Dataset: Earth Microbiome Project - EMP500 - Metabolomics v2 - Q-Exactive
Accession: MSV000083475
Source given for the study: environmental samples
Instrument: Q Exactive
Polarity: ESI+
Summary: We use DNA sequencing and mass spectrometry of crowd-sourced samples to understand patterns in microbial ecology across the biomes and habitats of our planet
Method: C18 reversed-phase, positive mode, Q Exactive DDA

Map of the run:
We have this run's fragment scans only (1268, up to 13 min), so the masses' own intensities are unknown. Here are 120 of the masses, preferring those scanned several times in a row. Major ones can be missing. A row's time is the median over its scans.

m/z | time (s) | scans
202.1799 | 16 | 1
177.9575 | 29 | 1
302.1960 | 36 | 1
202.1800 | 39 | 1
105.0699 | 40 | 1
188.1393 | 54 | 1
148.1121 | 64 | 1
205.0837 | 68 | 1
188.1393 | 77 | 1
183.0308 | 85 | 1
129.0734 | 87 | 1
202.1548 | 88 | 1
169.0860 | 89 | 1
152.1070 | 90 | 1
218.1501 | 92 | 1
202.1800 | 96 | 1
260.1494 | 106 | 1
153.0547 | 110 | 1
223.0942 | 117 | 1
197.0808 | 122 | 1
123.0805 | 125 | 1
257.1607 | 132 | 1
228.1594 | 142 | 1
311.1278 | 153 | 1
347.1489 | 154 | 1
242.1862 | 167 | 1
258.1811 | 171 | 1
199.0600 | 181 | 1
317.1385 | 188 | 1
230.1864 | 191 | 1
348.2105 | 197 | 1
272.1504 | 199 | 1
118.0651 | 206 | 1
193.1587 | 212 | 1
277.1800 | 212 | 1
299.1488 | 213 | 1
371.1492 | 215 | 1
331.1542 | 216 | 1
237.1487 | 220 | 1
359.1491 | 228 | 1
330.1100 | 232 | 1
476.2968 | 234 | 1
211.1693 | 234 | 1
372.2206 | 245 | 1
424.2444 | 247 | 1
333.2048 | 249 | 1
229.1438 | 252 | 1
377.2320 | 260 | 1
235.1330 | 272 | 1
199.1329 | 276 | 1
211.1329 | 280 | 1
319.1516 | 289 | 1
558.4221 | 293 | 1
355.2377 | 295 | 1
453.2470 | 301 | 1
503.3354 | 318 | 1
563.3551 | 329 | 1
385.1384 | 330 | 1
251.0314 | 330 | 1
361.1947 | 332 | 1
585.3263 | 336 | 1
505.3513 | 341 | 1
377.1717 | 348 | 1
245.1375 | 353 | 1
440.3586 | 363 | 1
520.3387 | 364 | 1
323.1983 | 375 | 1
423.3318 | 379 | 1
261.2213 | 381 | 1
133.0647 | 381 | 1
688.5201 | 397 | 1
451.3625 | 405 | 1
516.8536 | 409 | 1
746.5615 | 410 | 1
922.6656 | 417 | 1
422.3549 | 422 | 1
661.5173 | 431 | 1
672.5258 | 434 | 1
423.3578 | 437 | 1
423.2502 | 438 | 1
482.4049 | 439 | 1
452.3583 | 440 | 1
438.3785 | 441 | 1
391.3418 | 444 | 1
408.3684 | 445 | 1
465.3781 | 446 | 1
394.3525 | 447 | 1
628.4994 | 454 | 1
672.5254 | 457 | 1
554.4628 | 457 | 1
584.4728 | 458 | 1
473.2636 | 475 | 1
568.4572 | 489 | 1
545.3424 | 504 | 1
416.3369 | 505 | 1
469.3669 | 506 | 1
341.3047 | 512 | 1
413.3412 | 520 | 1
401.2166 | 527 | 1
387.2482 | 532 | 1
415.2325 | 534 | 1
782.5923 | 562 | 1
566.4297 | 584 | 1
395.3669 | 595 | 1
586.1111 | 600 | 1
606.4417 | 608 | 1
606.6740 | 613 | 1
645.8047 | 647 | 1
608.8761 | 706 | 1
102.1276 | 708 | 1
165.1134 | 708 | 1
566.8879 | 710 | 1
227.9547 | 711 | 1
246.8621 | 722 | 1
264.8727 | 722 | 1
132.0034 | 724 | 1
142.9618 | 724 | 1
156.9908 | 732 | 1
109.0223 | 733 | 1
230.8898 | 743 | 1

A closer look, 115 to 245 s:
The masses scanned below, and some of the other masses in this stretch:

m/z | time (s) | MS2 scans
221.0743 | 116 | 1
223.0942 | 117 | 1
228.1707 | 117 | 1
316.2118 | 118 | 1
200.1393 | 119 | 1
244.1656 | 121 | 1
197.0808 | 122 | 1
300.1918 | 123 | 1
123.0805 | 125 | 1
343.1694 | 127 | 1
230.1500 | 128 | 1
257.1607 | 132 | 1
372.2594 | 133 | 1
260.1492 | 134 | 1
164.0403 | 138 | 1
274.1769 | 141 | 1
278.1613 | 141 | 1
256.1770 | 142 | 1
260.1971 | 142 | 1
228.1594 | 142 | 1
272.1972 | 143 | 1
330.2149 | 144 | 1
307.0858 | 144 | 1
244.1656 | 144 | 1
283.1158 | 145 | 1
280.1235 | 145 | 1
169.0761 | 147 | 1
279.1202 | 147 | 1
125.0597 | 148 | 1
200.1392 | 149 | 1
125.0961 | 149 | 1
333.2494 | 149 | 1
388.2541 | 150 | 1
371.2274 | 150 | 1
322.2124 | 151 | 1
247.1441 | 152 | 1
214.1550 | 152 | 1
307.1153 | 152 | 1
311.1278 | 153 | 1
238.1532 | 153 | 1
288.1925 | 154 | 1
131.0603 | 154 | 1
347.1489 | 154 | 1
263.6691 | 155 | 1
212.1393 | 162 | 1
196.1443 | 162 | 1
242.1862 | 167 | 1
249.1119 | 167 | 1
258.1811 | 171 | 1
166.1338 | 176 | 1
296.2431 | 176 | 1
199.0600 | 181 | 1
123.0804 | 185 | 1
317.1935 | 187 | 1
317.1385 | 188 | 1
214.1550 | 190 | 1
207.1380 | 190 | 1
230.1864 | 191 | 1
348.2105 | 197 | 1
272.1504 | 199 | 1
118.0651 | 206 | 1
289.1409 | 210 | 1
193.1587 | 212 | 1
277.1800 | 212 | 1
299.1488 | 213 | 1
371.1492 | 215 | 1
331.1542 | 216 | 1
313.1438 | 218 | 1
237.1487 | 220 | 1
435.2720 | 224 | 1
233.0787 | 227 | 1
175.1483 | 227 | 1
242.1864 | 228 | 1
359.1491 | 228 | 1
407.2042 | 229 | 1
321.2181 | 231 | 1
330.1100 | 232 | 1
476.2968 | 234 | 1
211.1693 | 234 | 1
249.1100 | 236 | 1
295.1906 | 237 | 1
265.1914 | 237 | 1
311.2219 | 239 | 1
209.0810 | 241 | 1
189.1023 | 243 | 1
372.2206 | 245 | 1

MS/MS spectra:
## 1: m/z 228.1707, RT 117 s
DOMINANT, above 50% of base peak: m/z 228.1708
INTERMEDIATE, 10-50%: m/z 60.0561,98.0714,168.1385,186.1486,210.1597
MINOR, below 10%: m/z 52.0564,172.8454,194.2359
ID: Tentative composition C11H22N3O2+. Estimated probability 0.72.
Fragment ions: 98.0714 C4H8N3+ (C7H14O2 lost); 168.1385 C10H18NO+ (CH4N2O lost); 186.1486 C10H20NO2+ (CH2N2 lost); 210.1597 C11H20N3O+ (H2O lost); 228.1708 C11H22N3O2+ (precursor)

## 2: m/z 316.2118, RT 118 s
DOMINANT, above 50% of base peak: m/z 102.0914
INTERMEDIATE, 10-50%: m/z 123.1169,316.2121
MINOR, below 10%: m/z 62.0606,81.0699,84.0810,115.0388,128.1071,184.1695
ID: C16H30NO5+; most likely C16H29NO5 as [M+H]+. No structure assigned. Estimated probability 0.91. Likely class: Fatty Acyls.
Fragment ions: 62.0606 C2H8NO+; 81.0699 C6H9+; 102.0914 C5H12NO+; 115.0388 C5H7O3+; 123.1169 C9H15+ (C7H15NO5 lost); 316.2121 C16H30NO5+ (precursor)
Chance of each structure for C16H29NO5 [M+H]+: 0.11 COC(=O)CCC(=O)OCCN1C(C)(C)CC(O)CC1(C)C; 0.03 CC1(C)CC(OC(=O)CCCC(=O)O)CC(C)(C)N1CCO (in silico); 0.03 COC(=O)CCC(=O)OC1CC(C)(C)N(CCO)C(C)(C)C1 (in silico); 0.83 not listed

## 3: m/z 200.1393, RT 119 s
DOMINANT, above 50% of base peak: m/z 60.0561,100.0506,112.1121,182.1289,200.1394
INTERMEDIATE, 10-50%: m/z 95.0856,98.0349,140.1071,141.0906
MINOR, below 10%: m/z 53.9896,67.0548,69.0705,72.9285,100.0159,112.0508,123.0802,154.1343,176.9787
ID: Ion formula C9H18N3O2+; adduct and structure open. Estimated probability 0.99.
Fragment ions: 69.0705 C5H9+ (C4H9N3O2 lost); 95.0856 C7H11+ (C2H7N3O2 lost); 98.0349 C3H4N3O+ (C6H14O lost); 100.0506 C3H6N3O+ (C6H12O lost); 112.0508 C4H6N3O+ (C5H12O lost); 112.1121 C7H14N+ (C2H4N2O2 lost); 123.0802 C8H11O+ (CH7N3O lost); 140.1071 C8H14NO+ (CH4N2O lost); 141.0906 C8H13O2+ (CH5N3 lost); 154.1343 C8H16N3+ (CH2O2 lost); 182.1289 C9H16N3O+ (H2O lost); 200.1394 C9H18N3O2+ (precursor)

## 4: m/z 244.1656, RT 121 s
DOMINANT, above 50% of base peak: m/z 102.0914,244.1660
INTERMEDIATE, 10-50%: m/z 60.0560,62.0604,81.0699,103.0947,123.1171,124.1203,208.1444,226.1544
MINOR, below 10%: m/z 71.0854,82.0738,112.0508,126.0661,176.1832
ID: C11H22N3O3+; most likely C11H21N3O3 as [M+H]+. No structure assigned. Estimated probability 0.80.
Fragment ions: 62.0604 C2H8NO+ (C9H14N2O2 lost); 71.0854 C5H11+ (C6H11N3O3 lost); 81.0699 C6H9+ (C5H13N3O3 lost); 102.0914 C5H12NO+ (C6H10N2O2 lost); 112.0508 C4H6N3O+ (C7H16O2 lost); 123.1171 C9H15+ (C2H7N3O3 lost); 126.0661 C5H8N3O+ (C6H14O2 lost); 208.1444 C11H18N3O+ (2 H2O lost); 226.1544 C11H20N3O2+ (H2O lost); 244.1660 C11H22N3O3+ (precursor)
Chance of each structure for C11H21N3O3 [M+H]+: 0.10 CC(C)(O)CCCC(C(=O)O)C1CNC(=N)N1; 0.90 not listed

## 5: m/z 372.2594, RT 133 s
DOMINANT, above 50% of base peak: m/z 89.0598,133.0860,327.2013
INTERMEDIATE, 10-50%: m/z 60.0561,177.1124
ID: C16H38NO8+; most likely C16H34O8 as [M+NH4]+. No structure assigned. Estimated probability 0.88. Likely class: Organooxygen compounds. This scan alone may not settle the call.
Fragment ions: 89.0598 C4H9O2+; 133.0860 C6H13O3+; 177.1124 C8H17O4+; 327.2013 C14H31O8+ (C2H7N lost)
Chance of each structure for C16H34O8 [M+NH4]+: 0.16 CCOCCOCCOCCOCCOCCOCCOCCO; 0.84 not listed

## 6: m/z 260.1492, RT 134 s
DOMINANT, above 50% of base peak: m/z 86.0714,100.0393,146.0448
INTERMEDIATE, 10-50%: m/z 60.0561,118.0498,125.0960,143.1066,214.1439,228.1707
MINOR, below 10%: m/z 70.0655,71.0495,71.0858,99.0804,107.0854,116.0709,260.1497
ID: C12H22NO5+; most likely C12H21NO5 as [M+H]+. No structure assigned. Estimated probability 0.89.
Fragment ions: 70.0655 C4H8N+ (C8H14O5 lost); 71.0858 C5H11+ (C7H11NO5 lost); 99.0804 C6H11O+ (C6H11NO4 lost); 100.0393 C4H6NO2+ (C8H16O3 lost); 107.0854 C8H11+ (C4H11NO5 lost); 116.0709 C5H10NO2+ (C7H12O3 lost); 118.0498 C4H8NO3+ (C8H14O2 lost); 125.0960 C8H13O+ (C4H9NO4 lost); 143.1066 C8H15O2+ (C4H7NO3 lost); 146.0448 C5H8NO4+ (C7H14O lost); 214.1439 C11H20NO3+ (CH2O2 lost); 260.1497 C12H22NO5+ (precursor)

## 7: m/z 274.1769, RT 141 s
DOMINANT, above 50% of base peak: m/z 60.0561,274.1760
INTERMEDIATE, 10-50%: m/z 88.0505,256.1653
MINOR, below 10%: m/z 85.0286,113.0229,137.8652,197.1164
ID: Tentative composition C12H24N3O4+. Another ion of the same compound would help confirm this. Estimated probability 0.72.
Fragment ions: 85.0286 C4H5O2+ (C8H19N3O2 lost); 113.0229 C5H5O3+ (C7H19N3O lost); 197.1164 C11H17O3+ (CH7N3O lost); 256.1653 C12H22N3O3+ (H2O lost); 274.1760 C12H24N3O4+ (precursor)

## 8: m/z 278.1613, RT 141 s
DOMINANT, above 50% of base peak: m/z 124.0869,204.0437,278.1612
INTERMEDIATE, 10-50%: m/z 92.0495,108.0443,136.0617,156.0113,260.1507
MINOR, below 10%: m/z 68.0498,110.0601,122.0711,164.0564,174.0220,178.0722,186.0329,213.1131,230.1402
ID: Mass differences fit H2O to 260.1507. By mass alone: 136.0617 C5H6N5+, 124.0869 C6H10N3+, 92.0495 C6H6N+. Commonly read as 136.0617 (protonated adenine), though other structures fit. Formula: undetermined. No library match.

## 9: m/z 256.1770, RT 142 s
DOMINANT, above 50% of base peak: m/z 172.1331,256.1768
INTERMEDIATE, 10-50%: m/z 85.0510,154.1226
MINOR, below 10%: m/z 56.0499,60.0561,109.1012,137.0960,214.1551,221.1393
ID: By mass alone: 109.1012 C8H13+. Formula: undetermined. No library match.

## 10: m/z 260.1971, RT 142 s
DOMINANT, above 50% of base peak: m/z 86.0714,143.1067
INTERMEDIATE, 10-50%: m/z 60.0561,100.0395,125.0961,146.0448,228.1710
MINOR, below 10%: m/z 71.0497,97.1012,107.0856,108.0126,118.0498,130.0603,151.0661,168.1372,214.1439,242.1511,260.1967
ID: Tentative composition C12H26N3O3+. Estimated probability 0.51.
Fragment ions: 86.0714 C3H8N3+ (C9H18O3 lost); 97.1012 C7H13+ (C5H13N3O3 lost); 100.0395 C4H6NO2+ (C8H20N2O lost); 107.0856 C8H11+; 118.0498 C4H8NO3+ (C8H18N2 lost); 125.0961 C8H13O+ (C4H13N3O2 lost); 143.1067 C8H15O2+ (C4H11N3O lost); 228.1710 C11H22N3O2+ (CH4O lost); 260.1967 C12H26N3O3+ (precursor)

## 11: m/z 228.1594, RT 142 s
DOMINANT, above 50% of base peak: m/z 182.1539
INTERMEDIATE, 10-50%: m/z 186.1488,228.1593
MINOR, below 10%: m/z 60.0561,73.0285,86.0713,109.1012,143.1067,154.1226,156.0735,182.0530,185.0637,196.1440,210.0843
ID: C12H22NO3+; most likely C12H21NO3 as [M+H]+. No structure assigned. Estimated probability 0.81. Likely class: Carboxylic acids and derivatives.
Fragment ions: 143.1067 C8H15O2+ (C4H7NO lost); 154.1226 C9H16NO+ (C3H6O2 lost); 182.1539 C11H20NO+ (CH2O2 lost); 186.1488 C10H20NO2+ (C2H2O lost); 228.1593 C12H22NO3+ (precursor)

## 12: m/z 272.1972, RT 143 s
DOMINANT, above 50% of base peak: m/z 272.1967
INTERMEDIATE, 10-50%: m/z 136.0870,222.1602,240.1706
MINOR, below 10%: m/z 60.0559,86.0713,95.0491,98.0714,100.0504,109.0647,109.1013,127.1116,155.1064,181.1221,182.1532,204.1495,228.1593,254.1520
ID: Mass differences fit CH4O to 240.1706. By mass alone: 155.1064 C9H15O2+, 109.0647 C7H9O+, 100.0504 C3H6N3O+, 98.0714 C4H8N3+, 95.0491 C6H7O+. Candidate ion formulas, none certain: C13H26N3O3+ 0.40. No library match.

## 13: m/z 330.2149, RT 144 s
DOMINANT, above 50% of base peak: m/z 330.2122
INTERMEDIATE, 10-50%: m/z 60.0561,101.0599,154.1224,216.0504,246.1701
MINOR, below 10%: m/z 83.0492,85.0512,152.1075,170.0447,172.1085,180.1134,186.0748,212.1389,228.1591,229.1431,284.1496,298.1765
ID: By mass alone: 172.1085 C7H14N3O2+, 154.1224 C9H16NO+, 101.0599 C5H9O2+, 83.0492 C5H7O+. Formula: undetermined. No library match.

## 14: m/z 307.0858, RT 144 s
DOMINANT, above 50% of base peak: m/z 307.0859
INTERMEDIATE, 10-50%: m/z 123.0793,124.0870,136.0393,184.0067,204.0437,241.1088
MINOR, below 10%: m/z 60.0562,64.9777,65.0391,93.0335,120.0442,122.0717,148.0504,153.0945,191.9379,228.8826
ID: Likely Cc1cc(C)nc(NS(=O)(=O)c2ccc(NC=O)cc2)n1 (C13H14N4O3S, [M+H]+). Estimated probability 0.72. Likely class: Benzene and substituted derivatives.
Fragment ions: 65.0391 C5H5+; 93.0335 C6H5O+; 120.0442 C7H6NO+ (C6H9N3O2S lost); 122.0717 C6H8N3+ (C7H7NO3S lost); 123.0793 C6H9N3+•; 124.0870 C6H10N3+ (C7H5NO3S lost); 136.0393 C7H6NO2+ (C6H9N3OS lost); 148.0504 C7H6N3O+ (C6H9NO2S lost); 184.0067 C7H6NO3S+ (C6H9N3 lost); 204.0437 C6H10N3O3S+ (C7H5N lost); 241.1088 C13H13N4O+ (H2O2S lost); 307.0859 C13H15N4O3S+ (precursor)
Chance of each structure for C13H14N4O3S [M+H]+: 0.72 Cc1cc(C)nc(NS(=O)(=O)c2ccc(NC=O)cc2)n1; 0.28 not listed

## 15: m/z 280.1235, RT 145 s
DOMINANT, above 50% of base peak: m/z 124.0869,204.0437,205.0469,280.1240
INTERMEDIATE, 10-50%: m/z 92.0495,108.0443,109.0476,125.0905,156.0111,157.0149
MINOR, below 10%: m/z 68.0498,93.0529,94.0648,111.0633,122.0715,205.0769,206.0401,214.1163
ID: By mass alone: 124.0869 C6H10N3+, 68.0498 C4H6N+. Formula: undetermined. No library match.

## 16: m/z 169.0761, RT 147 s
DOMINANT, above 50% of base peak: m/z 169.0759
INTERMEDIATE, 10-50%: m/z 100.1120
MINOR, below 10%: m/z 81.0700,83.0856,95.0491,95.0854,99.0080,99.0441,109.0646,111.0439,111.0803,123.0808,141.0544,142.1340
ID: Tentative composition C11H9N2+. Another ion of the same compound would help confirm this.

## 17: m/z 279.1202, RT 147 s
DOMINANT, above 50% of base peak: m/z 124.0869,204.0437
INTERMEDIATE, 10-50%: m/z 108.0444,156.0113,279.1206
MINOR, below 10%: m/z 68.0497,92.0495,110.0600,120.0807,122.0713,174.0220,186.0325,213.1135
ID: Ion formula C13H20NaO5+; adduct and structure open. Another ion of the same compound would help confirm this.

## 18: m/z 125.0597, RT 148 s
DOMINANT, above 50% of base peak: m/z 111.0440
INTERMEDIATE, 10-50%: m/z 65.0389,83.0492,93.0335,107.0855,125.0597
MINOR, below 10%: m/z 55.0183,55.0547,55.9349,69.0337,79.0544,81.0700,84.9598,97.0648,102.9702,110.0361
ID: Likely Guaiacol, COc1ccccc1O (C7H8O2, [M+H]+). Estimated probability 0.84. Likely class: Phenols.
Fragment ions: 55.0547 C4H7+ (C3H2O2 lost); 65.0389 C5H5+ (C2H4O2 lost); 79.0544 C6H7+ (CH2O2 lost); 81.0700 C6H9+ (CO2 lost); 83.0492 C5H7O+ (C2H2O lost); 93.0335 C6H5O+ (CH4O lost); 97.0648 C6H9O+ (CO lost); 111.0440 C6H7O2+ (CH2 lost); 125.0597 C7H9O2+ (precursor)
Chance of each structure for C7H8O2 [M+H]+: 0.84 Guaiacol, COc1ccccc1O; 0.06 methyl cyclopenta-1,4-diene-1-carboxylate, COC(=O)C1=CCC=C1; 0.10 not listed

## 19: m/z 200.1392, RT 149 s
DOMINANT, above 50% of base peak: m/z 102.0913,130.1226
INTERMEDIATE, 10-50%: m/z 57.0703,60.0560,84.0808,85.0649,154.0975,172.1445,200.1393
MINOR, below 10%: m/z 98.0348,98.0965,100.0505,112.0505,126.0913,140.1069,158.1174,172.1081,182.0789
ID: C9H18N3O2+; most likely C9H17N3O2 as [M+H]+. No structure assigned. Estimated probability 0.97. Likely class: Carboxylic acids and derivatives.
Fragment ions: 57.0703 C4H9+ (C5H9N3O2 lost); 84.0808 C5H10N+ (C4H8N2O2 lost); 85.0649 C5H9O+ (C4H9N3O lost); 98.0348 C3H4N3O+ (C6H14O lost); 102.0913 C5H12NO+ (C4H6N2O lost); 126.0913 C7H12NO+ (C2H6N2O lost); 130.1226 C7H16NO+ (C2H2N2O lost); 154.0975 C7H12N3O+ (C2H6O lost); 158.1174 C8H16NO2+ (CH2N2 lost); 172.1445 C8H18N3O+ (CO lost); 200.1393 C9H18N3O2+ (precursor)

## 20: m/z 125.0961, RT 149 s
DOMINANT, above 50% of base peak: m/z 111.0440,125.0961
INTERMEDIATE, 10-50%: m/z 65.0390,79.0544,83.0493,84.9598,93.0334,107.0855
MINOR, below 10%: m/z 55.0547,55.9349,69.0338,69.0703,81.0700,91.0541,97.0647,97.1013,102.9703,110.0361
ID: Ion formula C8H13O+; adduct and structure open.

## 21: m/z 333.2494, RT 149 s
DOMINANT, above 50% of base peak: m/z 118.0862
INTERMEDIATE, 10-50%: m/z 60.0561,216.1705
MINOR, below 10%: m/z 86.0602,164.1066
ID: Tentative composition C15H33N4O4+. Another ion of the same compound would help confirm this. Estimated probability 0.69.
Fragment ions: 118.0862 C5H12NO2+; 216.1705 C10H22N3O2+ (C5H11NO2 lost)

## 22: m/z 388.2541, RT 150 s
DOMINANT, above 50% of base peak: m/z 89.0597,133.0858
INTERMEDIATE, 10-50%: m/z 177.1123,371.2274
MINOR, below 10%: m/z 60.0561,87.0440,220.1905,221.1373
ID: Likely Octaethylene glycol, OCCOCCOCCOCCOCCOCCOCCOCCO (C16H34O9, [M+NH4]+). Estimated probability 0.90. Likely class: Organooxygen compounds.
Fragment ions: 89.0597 C4H9O2+; 133.0858 C6H13O3+; 177.1123 C8H17O4+; 371.2274 C16H35O9+ (NH3 lost)
Chance of each structure for C16H34O9 [M+NH4]+: 0.90 Octaethylene glycol, OCCOCCOCCOCCOCCOCCOCCOCCO; 0.10 not listed

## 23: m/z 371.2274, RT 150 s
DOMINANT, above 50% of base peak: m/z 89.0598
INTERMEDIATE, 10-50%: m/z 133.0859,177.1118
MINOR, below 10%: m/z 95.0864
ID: Elutes with scan 22, and the two masses fit one molecule, C16H34O9, as [M+NH4]+ there and [M+H]+ here. C16H34O9, seen as [M+H]+; assigned to Octaethylene glycol, OCCOCCOCCOCCOCCOCCOCCOCCO. Estimated probability 0.92. Likely class: Organooxygen compounds.
Fragment ions: 89.0598 C4H9O2+; 133.0859 C6H13O3+; 177.1118 C8H17O4+ (C8H18O5 lost)
Chance of each structure for C16H34O9 [M+H]+: 0.92 Octaethylene glycol, OCCOCCOCCOCCOCCOCCOCCOCCO; 0.08 not listed

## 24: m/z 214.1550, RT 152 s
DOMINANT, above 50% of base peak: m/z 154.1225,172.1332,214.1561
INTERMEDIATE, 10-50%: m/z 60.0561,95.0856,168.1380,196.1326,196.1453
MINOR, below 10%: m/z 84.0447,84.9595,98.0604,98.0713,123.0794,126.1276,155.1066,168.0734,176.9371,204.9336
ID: Ion formula C10H20N3O2+; adduct and structure open. Estimated probability 1.00.
Fragment ions: 84.0447 C4H6NO+ (C6H14N2O lost); 95.0856 C7H11+ (C3H9N3O2 lost); 98.0604 C5H8NO+ (C5H12N2O lost); 98.0713 C4H8N3+ (C6H12O2 lost); 126.1276 C8H16N+ (C2H4N2O2 lost); 154.1225 C9H16NO+ (CH4N2O lost); 155.1066 C9H15O2+ (CH5N3 lost); 172.1332 C9H18NO2+ (CH2N2 lost); 196.1453 C10H18N3O+ (H2O lost); 214.1561 C10H20N3O2+ (precursor)

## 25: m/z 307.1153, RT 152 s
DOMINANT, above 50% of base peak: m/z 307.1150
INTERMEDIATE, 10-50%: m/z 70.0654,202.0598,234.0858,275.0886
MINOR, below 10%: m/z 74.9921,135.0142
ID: Mass differences fit CH4O to 275.0886. By mass alone: 70.0654 C4H8N+. Commonly read as 70.0654 (proline immonium), though other structures fit. Formula: undetermined. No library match.

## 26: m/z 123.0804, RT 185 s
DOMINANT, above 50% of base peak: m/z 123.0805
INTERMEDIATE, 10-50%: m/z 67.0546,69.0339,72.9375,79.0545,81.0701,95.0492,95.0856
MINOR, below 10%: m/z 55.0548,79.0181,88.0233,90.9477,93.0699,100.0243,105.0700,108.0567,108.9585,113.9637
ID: Ion formula C8H11O+; adduct and structure open. Estimated probability 1.00.
Fragment ions: 55.0548 C4H7+ (C4H4O lost); 67.0546 C5H7+ (C3H4O lost); 69.0339 C4H5O+ (C4H6 lost); 79.0181 C5H3O+ (C3H8 lost); 79.0545 C6H7+ (C2H4O lost); 81.0701 C6H9+ (C2H2O lost); 93.0699 C7H9+ (CH2O lost); 95.0492 C6H7O+ (C2H4 lost); 95.0856 C7H11+ (CO lost); 105.0700 C8H9+ (H2O lost); 123.0805 C8H11O+ (precursor)

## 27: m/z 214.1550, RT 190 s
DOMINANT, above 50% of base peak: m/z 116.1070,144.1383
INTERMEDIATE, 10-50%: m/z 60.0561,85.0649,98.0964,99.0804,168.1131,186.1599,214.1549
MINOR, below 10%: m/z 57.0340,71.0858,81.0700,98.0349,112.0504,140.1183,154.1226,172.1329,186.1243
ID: C10H20N3O2+; most likely C10H19N3O2 as [M+H]+. No structure assigned. Estimated probability 0.98. Likely class: Carboxylic acids and derivatives.
Fragment ions: 57.0340 C3H5O+ (C7H15N3O lost); 81.0700 C6H9+ (C4H11N3O2 lost); 85.0649 C5H9O+ (C5H11N3O lost); 98.0349 C3H4N3O+ (C7H16O lost); 98.0964 C6H12N+ (C4H8N2O2 lost); 99.0804 C6H11O+ (C4H9N3O lost); 112.0504 C4H6N3O+ (C6H14O lost); 116.1070 C6H14NO+ (C4H6N2O lost); 144.1383 C8H18NO+ (C2H2N2O lost); 168.1131 C8H14N3O+ (C2H6O lost); 172.1329 C9H18NO2+ (CH2N2 lost); 186.1243 C8H16N3O2+ (C2H4 lost); 186.1599 C9H20N3O+ (CO lost); 214.1549 C10H20N3O2+ (precursor)

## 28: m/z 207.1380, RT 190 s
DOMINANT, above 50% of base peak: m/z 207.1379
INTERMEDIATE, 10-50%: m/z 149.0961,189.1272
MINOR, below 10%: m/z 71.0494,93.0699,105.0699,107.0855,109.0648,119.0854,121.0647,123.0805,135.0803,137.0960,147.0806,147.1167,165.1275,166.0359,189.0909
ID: Ion formula C13H19O2+; adduct and structure open. Estimated probability 1.00.
Fragment ions: 71.0494 C4H7O+ (C9H12O lost); 93.0699 C7H9+ (C6H10O2 lost); 105.0699 C8H9+ (C5H10O2 lost); 107.0855 C8H11+ (C5H8O2 lost); 109.0648 C7H9O+ (C6H10O lost); 119.0854 C9H11+ (C4H8O2 lost); 121.0647 C8H9O+ (C5H10O lost); 123.0805 C8H11O+ (C5H8O lost); 135.0803 C9H11O+ (C4H8O lost); 137.0960 C9H13O+ (C4H6O lost); 147.0806 C10H11O+ (C3H8O lost); 147.1167 C11H15+ (C2H4O2 lost); 149.0961 C10H13O+ (C3H6O lost); 165.1275 C11H17O+ (C2H2O lost); 189.1272 C13H17O+ (H2O lost); 207.1379 C13H19O2+ (precursor)

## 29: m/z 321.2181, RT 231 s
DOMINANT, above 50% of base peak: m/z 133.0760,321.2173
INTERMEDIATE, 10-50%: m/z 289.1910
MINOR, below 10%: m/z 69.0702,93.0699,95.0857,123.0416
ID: C18H29N2O3+; most likely C18H28N2O3 as [M+H]+. No structure assigned. Estimated probability 0.72.
Fragment ions: 69.0702 C5H9+; 133.0760 C8H9N2+ (C10H20O3 lost); 289.1910 C17H25N2O2+ (CH4O lost); 321.2173 C18H29N2O3+ (precursor)

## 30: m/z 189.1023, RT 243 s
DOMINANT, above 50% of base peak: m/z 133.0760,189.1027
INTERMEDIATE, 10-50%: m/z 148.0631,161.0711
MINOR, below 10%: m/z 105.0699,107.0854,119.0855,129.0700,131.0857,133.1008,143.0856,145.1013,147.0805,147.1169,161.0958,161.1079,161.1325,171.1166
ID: C11H13N2O+; most likely C11H12N2O as [M+H]+. No structure assigned. Estimated probability 0.73.
Fragment ions: 105.0699 C8H9+ (C3H4N2O lost); 107.0854 C8H11+ (C3H2N2O lost); 119.0855 C9H11+ (C2H2N2O lost); 129.0700 C10H9+ (CH4N2O lost); 131.0857 C10H11+ (CH2N2O lost); 133.0760 C8H9N2+ (C3H4O lost); 133.1008 C10H13+ (CN2O lost); 147.0805 C10H11O+ (CH2N2 lost); 148.0631 C8H8N2O+•; 161.0711 C9H9N2O+ (C2H4 lost); 161.1079 C10H13N2+ (CO lost); 189.1027 C11H13N2O+ (precursor)
Chance of each structure for C11H12N2O [M+H]+: 0.10 1-methyl-3-prop-2-enylbenzimidazol-2-one, C=CCn1c(=O)n(C)c2ccccc21; 0.90 not listed

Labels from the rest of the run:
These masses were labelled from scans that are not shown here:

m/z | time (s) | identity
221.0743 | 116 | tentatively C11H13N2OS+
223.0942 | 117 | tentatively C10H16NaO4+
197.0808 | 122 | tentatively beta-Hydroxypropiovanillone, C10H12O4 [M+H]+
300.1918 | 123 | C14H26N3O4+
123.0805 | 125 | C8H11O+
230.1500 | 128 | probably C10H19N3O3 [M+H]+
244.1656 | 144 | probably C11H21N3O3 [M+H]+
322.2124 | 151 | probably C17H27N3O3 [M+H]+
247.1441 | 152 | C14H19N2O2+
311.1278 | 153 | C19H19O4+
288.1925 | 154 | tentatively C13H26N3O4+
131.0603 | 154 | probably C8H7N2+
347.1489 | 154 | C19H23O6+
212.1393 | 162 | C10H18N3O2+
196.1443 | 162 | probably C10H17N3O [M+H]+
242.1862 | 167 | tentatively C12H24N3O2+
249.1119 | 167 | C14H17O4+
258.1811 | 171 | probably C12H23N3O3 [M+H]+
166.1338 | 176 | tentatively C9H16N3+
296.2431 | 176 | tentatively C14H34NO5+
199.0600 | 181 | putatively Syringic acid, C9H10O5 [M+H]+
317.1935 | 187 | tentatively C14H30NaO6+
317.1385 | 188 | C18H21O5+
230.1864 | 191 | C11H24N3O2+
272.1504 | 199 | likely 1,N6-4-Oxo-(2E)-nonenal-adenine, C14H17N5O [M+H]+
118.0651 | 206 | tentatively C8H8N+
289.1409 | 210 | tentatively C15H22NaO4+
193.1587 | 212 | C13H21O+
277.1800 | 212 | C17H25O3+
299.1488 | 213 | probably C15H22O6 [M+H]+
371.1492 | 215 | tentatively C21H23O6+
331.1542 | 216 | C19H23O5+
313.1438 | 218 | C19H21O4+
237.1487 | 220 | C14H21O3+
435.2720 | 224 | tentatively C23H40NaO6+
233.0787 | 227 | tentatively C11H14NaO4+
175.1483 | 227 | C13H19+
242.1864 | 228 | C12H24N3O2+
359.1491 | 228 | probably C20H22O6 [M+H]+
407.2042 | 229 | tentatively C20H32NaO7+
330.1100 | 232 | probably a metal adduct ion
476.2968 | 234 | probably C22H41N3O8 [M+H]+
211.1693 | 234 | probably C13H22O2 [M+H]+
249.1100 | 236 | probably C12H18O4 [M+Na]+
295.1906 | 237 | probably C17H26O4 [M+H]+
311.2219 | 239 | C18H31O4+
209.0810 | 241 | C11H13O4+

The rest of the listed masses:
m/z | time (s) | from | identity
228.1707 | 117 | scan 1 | tentatively C11H22N3O2+
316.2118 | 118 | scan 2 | probably C16H29NO5 [M+H]+
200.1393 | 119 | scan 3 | C9H18N3O2+
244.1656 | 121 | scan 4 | probably C11H21N3O3 [M+H]+
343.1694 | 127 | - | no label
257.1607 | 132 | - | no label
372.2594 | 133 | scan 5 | probably C16H34O8 [M+NH4]+
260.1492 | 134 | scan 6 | probably C12H21NO5 [M+H]+
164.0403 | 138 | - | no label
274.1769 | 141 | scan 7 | tentatively C12H24N3O4+
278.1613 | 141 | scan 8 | no label
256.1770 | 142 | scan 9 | no label
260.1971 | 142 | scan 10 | tentatively C12H26N3O3+
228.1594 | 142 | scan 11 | probably C12H21NO3 [M+H]+
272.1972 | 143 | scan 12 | no label
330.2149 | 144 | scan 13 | no label
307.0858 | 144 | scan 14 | likely Cc1cc(C)nc(NS(=O)(=O)c2ccc(NC=O)cc2)n1, C13H14N4O3S [M+H]+
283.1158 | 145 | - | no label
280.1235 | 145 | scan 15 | no label
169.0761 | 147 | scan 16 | tentatively C11H9N2+
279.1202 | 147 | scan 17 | probably C13H20NaO5+
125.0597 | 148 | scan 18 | likely Guaiacol, C7H8O2 [M+H]+
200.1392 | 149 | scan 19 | probably C9H17N3O2 [M+H]+
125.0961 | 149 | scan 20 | probably C8H13O+
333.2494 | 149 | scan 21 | tentatively C15H33N4O4+
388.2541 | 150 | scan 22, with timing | probably [M+NH4]+ of the molecule that gives 371.2274 (Octaethylene glycol), usually a lab contaminant
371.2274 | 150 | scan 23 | Octaethylene glycol, C16H34O9 [M+H]+, usually a lab contaminant
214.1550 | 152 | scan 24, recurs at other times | C10H20N3O2+ (perhaps background, or a peak's tail)
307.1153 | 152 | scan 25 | no label
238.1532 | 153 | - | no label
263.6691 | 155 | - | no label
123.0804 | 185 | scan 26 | C8H11O+
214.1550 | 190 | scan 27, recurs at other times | probably C10H19N3O2 [M+H]+ (perhaps background, or a peak's tail)
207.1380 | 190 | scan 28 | C13H19O2+
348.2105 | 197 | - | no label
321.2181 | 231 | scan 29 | probably C18H28N2O3 [M+H]+
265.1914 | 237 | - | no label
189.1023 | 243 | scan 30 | probably C11H12N2O [M+H]+
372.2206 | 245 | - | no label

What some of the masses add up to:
- At 150 s, 2 masses probably come from one molecule, Octaethylene glycol (C16H34O9), usually a lab contaminant: 371.2274 [M+H]+ and 388.2541 [M+NH4]+.